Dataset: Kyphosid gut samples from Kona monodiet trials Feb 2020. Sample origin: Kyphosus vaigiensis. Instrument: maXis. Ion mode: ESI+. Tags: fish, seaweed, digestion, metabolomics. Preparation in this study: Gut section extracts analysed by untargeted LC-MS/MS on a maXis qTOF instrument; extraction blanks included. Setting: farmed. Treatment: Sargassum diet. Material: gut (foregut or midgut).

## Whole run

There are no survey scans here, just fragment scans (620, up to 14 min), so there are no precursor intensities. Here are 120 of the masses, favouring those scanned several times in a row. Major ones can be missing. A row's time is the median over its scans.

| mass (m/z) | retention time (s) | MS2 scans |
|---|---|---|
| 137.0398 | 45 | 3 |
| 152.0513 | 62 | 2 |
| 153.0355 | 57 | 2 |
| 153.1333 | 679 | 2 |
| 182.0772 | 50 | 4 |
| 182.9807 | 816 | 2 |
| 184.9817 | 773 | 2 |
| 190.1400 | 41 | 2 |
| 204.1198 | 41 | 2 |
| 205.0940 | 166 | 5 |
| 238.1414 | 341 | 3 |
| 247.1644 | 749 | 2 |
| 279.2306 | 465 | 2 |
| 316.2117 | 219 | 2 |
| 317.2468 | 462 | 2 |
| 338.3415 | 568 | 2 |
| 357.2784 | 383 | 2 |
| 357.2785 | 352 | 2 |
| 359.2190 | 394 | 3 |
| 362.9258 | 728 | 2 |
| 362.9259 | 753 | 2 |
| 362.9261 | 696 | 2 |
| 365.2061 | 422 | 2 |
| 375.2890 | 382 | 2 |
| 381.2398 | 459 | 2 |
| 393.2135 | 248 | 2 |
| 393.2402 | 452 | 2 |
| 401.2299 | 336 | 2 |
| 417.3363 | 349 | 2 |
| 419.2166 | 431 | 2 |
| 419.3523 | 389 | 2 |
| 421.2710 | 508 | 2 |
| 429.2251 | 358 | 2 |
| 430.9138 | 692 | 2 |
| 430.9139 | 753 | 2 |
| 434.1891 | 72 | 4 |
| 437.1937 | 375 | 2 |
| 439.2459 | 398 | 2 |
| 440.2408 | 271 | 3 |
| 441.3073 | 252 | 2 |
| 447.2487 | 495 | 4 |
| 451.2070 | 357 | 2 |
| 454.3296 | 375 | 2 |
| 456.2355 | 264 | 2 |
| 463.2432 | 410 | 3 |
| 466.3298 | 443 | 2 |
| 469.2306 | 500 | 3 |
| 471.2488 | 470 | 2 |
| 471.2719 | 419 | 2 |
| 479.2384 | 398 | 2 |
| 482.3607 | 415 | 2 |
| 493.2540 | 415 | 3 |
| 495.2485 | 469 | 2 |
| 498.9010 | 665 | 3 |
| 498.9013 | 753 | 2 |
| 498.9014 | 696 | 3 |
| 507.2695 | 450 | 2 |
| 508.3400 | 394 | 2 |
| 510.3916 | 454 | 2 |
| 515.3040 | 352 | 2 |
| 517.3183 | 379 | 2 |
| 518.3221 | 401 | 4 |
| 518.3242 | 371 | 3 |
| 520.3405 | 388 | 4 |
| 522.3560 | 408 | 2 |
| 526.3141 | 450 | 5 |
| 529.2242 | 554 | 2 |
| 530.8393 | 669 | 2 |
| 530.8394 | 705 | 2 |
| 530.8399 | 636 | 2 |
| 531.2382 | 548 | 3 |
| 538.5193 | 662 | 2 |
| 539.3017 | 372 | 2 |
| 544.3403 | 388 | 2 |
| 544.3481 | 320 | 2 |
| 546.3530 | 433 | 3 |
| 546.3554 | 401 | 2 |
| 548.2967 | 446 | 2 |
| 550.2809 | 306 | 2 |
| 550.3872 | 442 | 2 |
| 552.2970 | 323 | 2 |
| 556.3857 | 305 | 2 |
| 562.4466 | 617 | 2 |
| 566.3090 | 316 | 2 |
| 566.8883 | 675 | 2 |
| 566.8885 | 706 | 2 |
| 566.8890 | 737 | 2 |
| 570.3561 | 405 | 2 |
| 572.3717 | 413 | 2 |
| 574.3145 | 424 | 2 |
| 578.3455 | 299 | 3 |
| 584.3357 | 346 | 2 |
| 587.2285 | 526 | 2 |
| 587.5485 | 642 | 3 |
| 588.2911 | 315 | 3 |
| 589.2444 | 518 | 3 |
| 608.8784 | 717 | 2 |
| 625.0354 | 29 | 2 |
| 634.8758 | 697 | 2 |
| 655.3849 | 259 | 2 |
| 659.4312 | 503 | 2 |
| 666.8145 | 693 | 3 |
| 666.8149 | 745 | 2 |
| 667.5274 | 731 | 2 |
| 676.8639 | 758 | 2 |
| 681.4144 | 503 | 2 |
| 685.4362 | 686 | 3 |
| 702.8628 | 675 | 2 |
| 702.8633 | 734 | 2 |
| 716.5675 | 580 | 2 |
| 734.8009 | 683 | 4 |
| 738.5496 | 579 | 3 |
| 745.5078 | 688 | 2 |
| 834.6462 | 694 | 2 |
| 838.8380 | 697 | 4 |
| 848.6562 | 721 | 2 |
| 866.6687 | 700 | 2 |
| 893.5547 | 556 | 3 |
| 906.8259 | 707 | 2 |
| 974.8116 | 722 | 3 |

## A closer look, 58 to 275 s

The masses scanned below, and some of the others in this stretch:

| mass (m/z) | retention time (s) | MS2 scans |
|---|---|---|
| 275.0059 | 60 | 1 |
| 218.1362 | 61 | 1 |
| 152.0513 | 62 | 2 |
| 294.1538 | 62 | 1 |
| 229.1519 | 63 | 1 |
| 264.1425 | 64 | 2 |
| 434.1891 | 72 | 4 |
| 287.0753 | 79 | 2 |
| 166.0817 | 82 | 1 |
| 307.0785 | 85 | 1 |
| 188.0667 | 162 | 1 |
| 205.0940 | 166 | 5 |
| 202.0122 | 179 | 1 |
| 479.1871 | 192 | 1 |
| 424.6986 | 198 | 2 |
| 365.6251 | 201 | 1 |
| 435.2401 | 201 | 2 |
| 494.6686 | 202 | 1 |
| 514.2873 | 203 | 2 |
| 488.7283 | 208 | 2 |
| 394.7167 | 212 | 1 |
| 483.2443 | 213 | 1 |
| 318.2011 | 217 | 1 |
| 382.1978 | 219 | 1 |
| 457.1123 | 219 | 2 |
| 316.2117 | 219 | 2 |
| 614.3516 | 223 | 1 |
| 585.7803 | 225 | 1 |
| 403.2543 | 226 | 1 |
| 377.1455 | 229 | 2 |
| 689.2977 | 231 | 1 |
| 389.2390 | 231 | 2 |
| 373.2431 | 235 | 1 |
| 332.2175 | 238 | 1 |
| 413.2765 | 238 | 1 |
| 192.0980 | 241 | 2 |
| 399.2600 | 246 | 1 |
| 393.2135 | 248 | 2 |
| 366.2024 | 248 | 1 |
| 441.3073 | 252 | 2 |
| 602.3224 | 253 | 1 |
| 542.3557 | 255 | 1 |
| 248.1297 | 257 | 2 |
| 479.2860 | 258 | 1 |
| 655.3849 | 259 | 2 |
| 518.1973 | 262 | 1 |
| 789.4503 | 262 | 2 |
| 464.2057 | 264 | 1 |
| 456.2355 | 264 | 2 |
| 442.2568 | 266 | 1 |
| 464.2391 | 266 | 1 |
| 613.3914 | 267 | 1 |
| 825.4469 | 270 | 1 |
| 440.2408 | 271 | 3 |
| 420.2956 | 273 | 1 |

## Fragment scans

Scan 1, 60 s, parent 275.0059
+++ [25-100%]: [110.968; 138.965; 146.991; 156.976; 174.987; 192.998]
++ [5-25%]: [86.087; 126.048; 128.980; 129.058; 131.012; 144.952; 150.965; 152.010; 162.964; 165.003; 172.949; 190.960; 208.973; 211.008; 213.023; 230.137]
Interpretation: Likely metal adduct ion. A better scan would help confirm this. Confidence 0.70.

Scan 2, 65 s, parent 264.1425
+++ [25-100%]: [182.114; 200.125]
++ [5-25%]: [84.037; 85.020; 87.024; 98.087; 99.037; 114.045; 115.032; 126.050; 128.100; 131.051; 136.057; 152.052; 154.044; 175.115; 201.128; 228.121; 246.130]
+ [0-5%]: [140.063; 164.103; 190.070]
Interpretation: Ion formula probably C11H22NO6+. A better scan would help confirm this.

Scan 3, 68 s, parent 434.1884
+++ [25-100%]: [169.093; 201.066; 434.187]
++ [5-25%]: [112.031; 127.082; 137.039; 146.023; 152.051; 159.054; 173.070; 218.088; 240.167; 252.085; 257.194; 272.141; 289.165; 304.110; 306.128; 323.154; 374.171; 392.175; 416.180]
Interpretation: Ion formula probably C17H32N5O4S2+. Confidence 0.53.
Fragment ions:
159.054 C7H5N5+•
173.070 C8H7N5+•
218.088 C6H12N5O4+
240.167 C7H22N5O4+ (loss of C10H10S2)
272.141 C12H22N3O2S+ (loss of C5H10N2O2S)
306.128 C15H20N3O2S+
323.154 C15H23N4O2S+
416.180 C17H30N5O3S2+ (loss of H2O)
434.187 precursor

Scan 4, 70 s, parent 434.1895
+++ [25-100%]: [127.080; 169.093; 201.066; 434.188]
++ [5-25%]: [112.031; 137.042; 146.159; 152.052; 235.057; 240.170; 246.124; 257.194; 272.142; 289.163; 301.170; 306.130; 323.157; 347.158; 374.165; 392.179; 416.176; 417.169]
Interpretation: Ion formula probably C17H32N5O4S2+. A better scan would help confirm this. Confidence 0.66.
Fragment ions:
137.042 C8H9S+
152.052 C8H10NS+
240.170 C12H22N3O2+ (loss of C5H10N2O2S2)
272.142 C12H22N3O2S+ (loss of C5H10N2O2S)
301.170 C13H25N4O2S+ (loss of C4H7NO2S)
306.130 C12H24N3O2S2+ (loss of C5H8N2O2)
323.157 C12H27N4O2S2+ (loss of C5H5NO2)
347.158 C14H27N4O2S2+ (loss of C3H5NO2)
392.179 C15H30N5O3S2+ (loss of C2H2O)
416.176 C17H30N5O3S2+ (loss of H2O)
434.188 precursor

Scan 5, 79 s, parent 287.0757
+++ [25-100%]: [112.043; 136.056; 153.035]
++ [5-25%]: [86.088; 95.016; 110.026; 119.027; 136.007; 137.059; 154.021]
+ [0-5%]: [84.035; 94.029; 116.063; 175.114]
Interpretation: Ion formula probably C11H12N4NaO4+. Another ion of the same compound would help confirm this. Much of the strong signal is not assigned to this ion.

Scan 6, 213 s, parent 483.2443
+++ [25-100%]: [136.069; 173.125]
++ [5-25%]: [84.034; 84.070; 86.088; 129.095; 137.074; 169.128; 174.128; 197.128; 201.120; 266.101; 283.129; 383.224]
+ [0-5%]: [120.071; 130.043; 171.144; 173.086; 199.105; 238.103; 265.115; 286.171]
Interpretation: The ion is C20H36N4NaO8+. Another ion of the same compound would help confirm this.

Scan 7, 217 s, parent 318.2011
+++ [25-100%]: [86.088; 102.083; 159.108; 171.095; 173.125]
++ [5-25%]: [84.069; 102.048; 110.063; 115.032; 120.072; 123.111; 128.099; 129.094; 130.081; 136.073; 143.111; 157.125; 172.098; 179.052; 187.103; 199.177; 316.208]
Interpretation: Ion formula probably C14H28N3O5+. A better scan would help confirm this. Much of the strong signal is not assigned to this ion.

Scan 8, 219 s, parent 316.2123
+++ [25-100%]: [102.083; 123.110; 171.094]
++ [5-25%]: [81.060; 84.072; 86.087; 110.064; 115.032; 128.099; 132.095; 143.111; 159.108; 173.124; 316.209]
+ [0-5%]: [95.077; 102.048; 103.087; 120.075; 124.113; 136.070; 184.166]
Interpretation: The ion is C16H30NO5+. A better scan would help confirm this. Much of the strong signal is not assigned to this ion.

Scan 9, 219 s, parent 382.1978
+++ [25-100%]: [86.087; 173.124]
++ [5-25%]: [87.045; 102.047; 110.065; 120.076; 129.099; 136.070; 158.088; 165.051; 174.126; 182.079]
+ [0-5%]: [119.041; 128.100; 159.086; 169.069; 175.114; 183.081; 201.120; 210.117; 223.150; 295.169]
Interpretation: Ion C18H28N3O6+, likely [M+H]+ of C18H27N3O6; structure open. Much of the strong signal is not assigned to this ion.

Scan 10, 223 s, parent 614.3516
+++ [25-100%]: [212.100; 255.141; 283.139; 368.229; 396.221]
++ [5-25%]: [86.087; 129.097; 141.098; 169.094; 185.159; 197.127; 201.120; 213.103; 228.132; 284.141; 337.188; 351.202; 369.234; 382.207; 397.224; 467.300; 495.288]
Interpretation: Ion formula probably C27H48N7O9+. Confidence 0.53.
Fragment ions:
228.132 C5H18N5O5+
255.141 C6H19N6O5+

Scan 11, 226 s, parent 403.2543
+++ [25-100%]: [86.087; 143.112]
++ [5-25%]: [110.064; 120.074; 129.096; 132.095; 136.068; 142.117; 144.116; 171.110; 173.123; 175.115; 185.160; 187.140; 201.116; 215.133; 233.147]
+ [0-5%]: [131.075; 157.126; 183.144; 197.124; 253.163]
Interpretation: Ion formula probably C18H35N4O6+. A better scan would help confirm this. Much of the strong signal is not assigned to this ion.

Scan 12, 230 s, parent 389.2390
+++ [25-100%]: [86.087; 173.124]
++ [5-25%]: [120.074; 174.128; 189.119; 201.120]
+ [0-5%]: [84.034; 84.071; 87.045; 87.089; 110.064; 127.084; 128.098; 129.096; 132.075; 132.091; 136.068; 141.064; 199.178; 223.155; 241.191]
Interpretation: Ion formula probably C17H33N4O6+. A better scan would help confirm this.

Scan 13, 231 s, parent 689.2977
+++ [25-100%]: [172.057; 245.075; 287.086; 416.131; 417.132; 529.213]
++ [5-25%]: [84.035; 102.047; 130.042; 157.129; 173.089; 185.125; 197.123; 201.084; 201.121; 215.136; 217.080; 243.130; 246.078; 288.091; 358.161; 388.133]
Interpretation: Ion C28H45N6O14+, likely [M+H]+ of C28H44N6O14; structure open. Confidence 0.78.
Fragment ions:
102.047 C8H6+•
217.080 C6H11N5O4+•
243.130 C6H19N4O6+
416.131 C16H22N3O10+

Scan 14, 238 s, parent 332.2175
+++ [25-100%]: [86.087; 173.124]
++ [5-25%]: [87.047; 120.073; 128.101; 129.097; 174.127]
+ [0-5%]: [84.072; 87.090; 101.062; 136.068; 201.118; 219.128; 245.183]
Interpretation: The ion is C15H30N3O5+. A better scan would help confirm this. Much of the strong signal is not assigned to this ion.

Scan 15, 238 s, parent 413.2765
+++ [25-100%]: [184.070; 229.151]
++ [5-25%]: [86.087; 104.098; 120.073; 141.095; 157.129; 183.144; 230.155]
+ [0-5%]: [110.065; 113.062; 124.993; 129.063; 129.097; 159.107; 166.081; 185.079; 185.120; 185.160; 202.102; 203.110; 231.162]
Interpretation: The ion is C20H37N4O5+. A better scan would help confirm this.

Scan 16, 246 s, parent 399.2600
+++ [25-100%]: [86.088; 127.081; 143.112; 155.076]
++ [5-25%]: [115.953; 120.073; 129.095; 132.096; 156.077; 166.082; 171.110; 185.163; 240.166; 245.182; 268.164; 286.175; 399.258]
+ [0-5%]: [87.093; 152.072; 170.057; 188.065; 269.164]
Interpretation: Ion formula probably C19H35N4O5+. A better scan would help confirm this.

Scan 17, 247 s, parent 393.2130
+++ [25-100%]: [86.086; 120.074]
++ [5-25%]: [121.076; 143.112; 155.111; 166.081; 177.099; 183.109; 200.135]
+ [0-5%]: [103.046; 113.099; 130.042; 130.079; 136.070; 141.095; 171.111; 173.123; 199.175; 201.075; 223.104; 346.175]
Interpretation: The ion is C19H29N4O5+. A better scan would help confirm this. Much of the strong signal is not assigned to this ion.

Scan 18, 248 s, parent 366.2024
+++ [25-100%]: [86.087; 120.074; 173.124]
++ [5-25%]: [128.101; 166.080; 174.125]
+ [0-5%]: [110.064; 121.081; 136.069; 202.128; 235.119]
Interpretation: Ion formula probably C18H28N3O5+. A better scan would help confirm this. Much of the strong signal is not assigned to this ion.

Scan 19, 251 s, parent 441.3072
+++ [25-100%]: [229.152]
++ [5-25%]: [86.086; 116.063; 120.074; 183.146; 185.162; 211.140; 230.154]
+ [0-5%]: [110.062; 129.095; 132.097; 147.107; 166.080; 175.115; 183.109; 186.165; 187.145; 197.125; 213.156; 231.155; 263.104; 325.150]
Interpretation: Ion C22H41N4O5+, likely [M+H]+ of C22H40N4O5; structure open. Much of the strong signal is not assigned to this ion.

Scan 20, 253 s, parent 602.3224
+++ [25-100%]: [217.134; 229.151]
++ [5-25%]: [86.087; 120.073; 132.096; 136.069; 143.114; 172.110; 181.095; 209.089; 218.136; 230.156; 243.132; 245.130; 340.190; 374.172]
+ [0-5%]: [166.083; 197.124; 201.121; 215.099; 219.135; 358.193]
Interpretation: Ion formula probably C27H48N5O8S+.

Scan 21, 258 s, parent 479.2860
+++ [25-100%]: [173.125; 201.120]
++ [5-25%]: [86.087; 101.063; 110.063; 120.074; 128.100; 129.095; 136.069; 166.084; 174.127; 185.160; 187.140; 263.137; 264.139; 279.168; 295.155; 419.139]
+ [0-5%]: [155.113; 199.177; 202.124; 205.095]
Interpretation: Ion formula probably C24H39N4O6+.

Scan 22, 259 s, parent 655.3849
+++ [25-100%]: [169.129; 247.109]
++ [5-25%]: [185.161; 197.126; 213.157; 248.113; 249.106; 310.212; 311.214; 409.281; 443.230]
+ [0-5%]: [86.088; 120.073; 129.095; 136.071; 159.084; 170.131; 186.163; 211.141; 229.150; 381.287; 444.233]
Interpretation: Ion formula probably C31H55N6O7S+. Confidence 0.73.
Fragment ions:
159.084 C8H15OS+
247.109 C13H15N2O3+
249.106 C13H17N2OS+
310.212 C16H28N3O3+
409.281 C21H37N4O4+
443.230 C15H35N6O7S+

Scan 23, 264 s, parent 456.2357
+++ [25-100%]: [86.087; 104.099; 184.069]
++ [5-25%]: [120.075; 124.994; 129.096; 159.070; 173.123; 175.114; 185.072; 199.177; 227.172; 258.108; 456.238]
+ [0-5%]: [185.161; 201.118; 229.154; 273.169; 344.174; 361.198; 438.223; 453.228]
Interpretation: The ion is C19H39NO9P+. A better scan would help confirm this.

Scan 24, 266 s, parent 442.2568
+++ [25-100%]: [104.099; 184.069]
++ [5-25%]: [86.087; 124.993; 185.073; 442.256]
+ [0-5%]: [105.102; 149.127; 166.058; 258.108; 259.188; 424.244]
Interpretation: The ion is C19H41NO8P+. A better scan would help confirm this.

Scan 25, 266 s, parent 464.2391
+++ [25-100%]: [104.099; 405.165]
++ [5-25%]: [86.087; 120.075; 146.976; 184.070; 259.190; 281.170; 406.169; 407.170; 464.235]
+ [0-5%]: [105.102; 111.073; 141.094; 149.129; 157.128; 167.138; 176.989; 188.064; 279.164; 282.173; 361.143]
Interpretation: A weak lead: LPC 11:0;O, C19H40NO8P, [M+Na]+. A better scan would help confirm this. Confidence 0.51.
Fragment ions:
259.190 C14H27O4+
405.165 C16H31NaO8P+ (loss of C3H9N)
464.235 precursor

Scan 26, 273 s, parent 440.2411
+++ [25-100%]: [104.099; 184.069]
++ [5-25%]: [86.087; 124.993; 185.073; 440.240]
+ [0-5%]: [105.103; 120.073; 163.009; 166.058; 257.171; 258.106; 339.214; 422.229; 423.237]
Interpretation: Ion formula probably C19H39NO8P+. A better scan would help confirm this.

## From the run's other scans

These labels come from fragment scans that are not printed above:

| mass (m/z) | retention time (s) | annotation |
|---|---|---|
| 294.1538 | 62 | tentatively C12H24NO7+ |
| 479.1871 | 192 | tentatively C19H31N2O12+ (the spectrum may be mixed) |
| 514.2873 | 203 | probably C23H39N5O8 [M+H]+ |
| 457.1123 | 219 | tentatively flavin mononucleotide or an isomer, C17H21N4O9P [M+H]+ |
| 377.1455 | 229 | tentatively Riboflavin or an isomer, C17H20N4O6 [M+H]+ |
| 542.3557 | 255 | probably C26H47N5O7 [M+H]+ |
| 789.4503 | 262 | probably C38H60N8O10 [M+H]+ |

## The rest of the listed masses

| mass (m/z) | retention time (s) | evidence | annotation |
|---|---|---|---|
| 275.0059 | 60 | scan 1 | probably a metal adduct ion |
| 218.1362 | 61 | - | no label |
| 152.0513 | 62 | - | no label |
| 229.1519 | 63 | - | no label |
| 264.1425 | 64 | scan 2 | tentatively C11H22NO6+ |
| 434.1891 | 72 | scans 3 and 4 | tentatively C17H32N5O4S2+ |
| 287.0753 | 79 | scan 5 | tentatively C11H12N4NaO4+ (the spectrum may be mixed) |
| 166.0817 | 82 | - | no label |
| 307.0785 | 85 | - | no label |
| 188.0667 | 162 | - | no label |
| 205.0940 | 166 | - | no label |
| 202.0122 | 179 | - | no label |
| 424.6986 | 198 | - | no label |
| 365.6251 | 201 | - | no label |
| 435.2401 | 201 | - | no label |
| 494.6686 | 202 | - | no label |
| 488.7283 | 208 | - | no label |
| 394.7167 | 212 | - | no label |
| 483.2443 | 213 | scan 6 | probably C20H36N4NaO8+ |
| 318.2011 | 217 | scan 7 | tentatively C14H28N3O5+ (the spectrum may be mixed) |
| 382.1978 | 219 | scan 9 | probably C18H27N3O6 [M+H]+ (the spectrum may be mixed) |
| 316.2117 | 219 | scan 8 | probably C16H30NO5+ (the spectrum may be mixed) |
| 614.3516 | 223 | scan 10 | tentatively C27H48N7O9+ |
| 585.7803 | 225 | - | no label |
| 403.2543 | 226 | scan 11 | tentatively C18H35N4O6+ (the spectrum may be mixed) |
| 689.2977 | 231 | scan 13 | probably C28H44N6O14 [M+H]+ |
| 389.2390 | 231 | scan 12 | tentatively C17H33N4O6+ |
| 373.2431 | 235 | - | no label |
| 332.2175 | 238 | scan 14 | probably C15H30N3O5+ (the spectrum may be mixed) |
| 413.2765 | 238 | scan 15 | probably C20H37N4O5+ |
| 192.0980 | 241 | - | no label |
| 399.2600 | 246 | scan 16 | tentatively C19H35N4O5+ |
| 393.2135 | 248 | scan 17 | probably C19H29N4O5+ (the spectrum may be mixed) |
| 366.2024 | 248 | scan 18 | tentatively C18H28N3O5+ (the spectrum may be mixed) |
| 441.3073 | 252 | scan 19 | probably C22H40N4O5 [M+H]+ (the spectrum may be mixed) |
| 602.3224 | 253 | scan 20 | tentatively C27H48N5O8S+ |
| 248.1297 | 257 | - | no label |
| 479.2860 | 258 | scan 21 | tentatively C24H39N4O6+ |
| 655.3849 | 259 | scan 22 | tentatively C31H55N6O7S+ |
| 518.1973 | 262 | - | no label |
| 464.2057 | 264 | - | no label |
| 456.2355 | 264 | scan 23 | probably C19H39NO9P+ |
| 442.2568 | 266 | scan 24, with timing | probably [M+H]+ of the molecule that gives 464.2391 (tentatively LPC 11:0;O) |
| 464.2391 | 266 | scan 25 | tentatively LPC 11:0;O, C19H40NO8P [M+Na]+ |
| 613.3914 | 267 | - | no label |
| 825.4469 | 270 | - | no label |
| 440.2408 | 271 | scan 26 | tentatively C19H39NO8P+ |
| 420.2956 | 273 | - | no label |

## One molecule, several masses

- At 266 s, 2 masses probably come from one molecule, tentatively LPC 11:0;O (C19H40NO8P): 464.2391 [M+Na]+ and 442.2568 [M+H]+.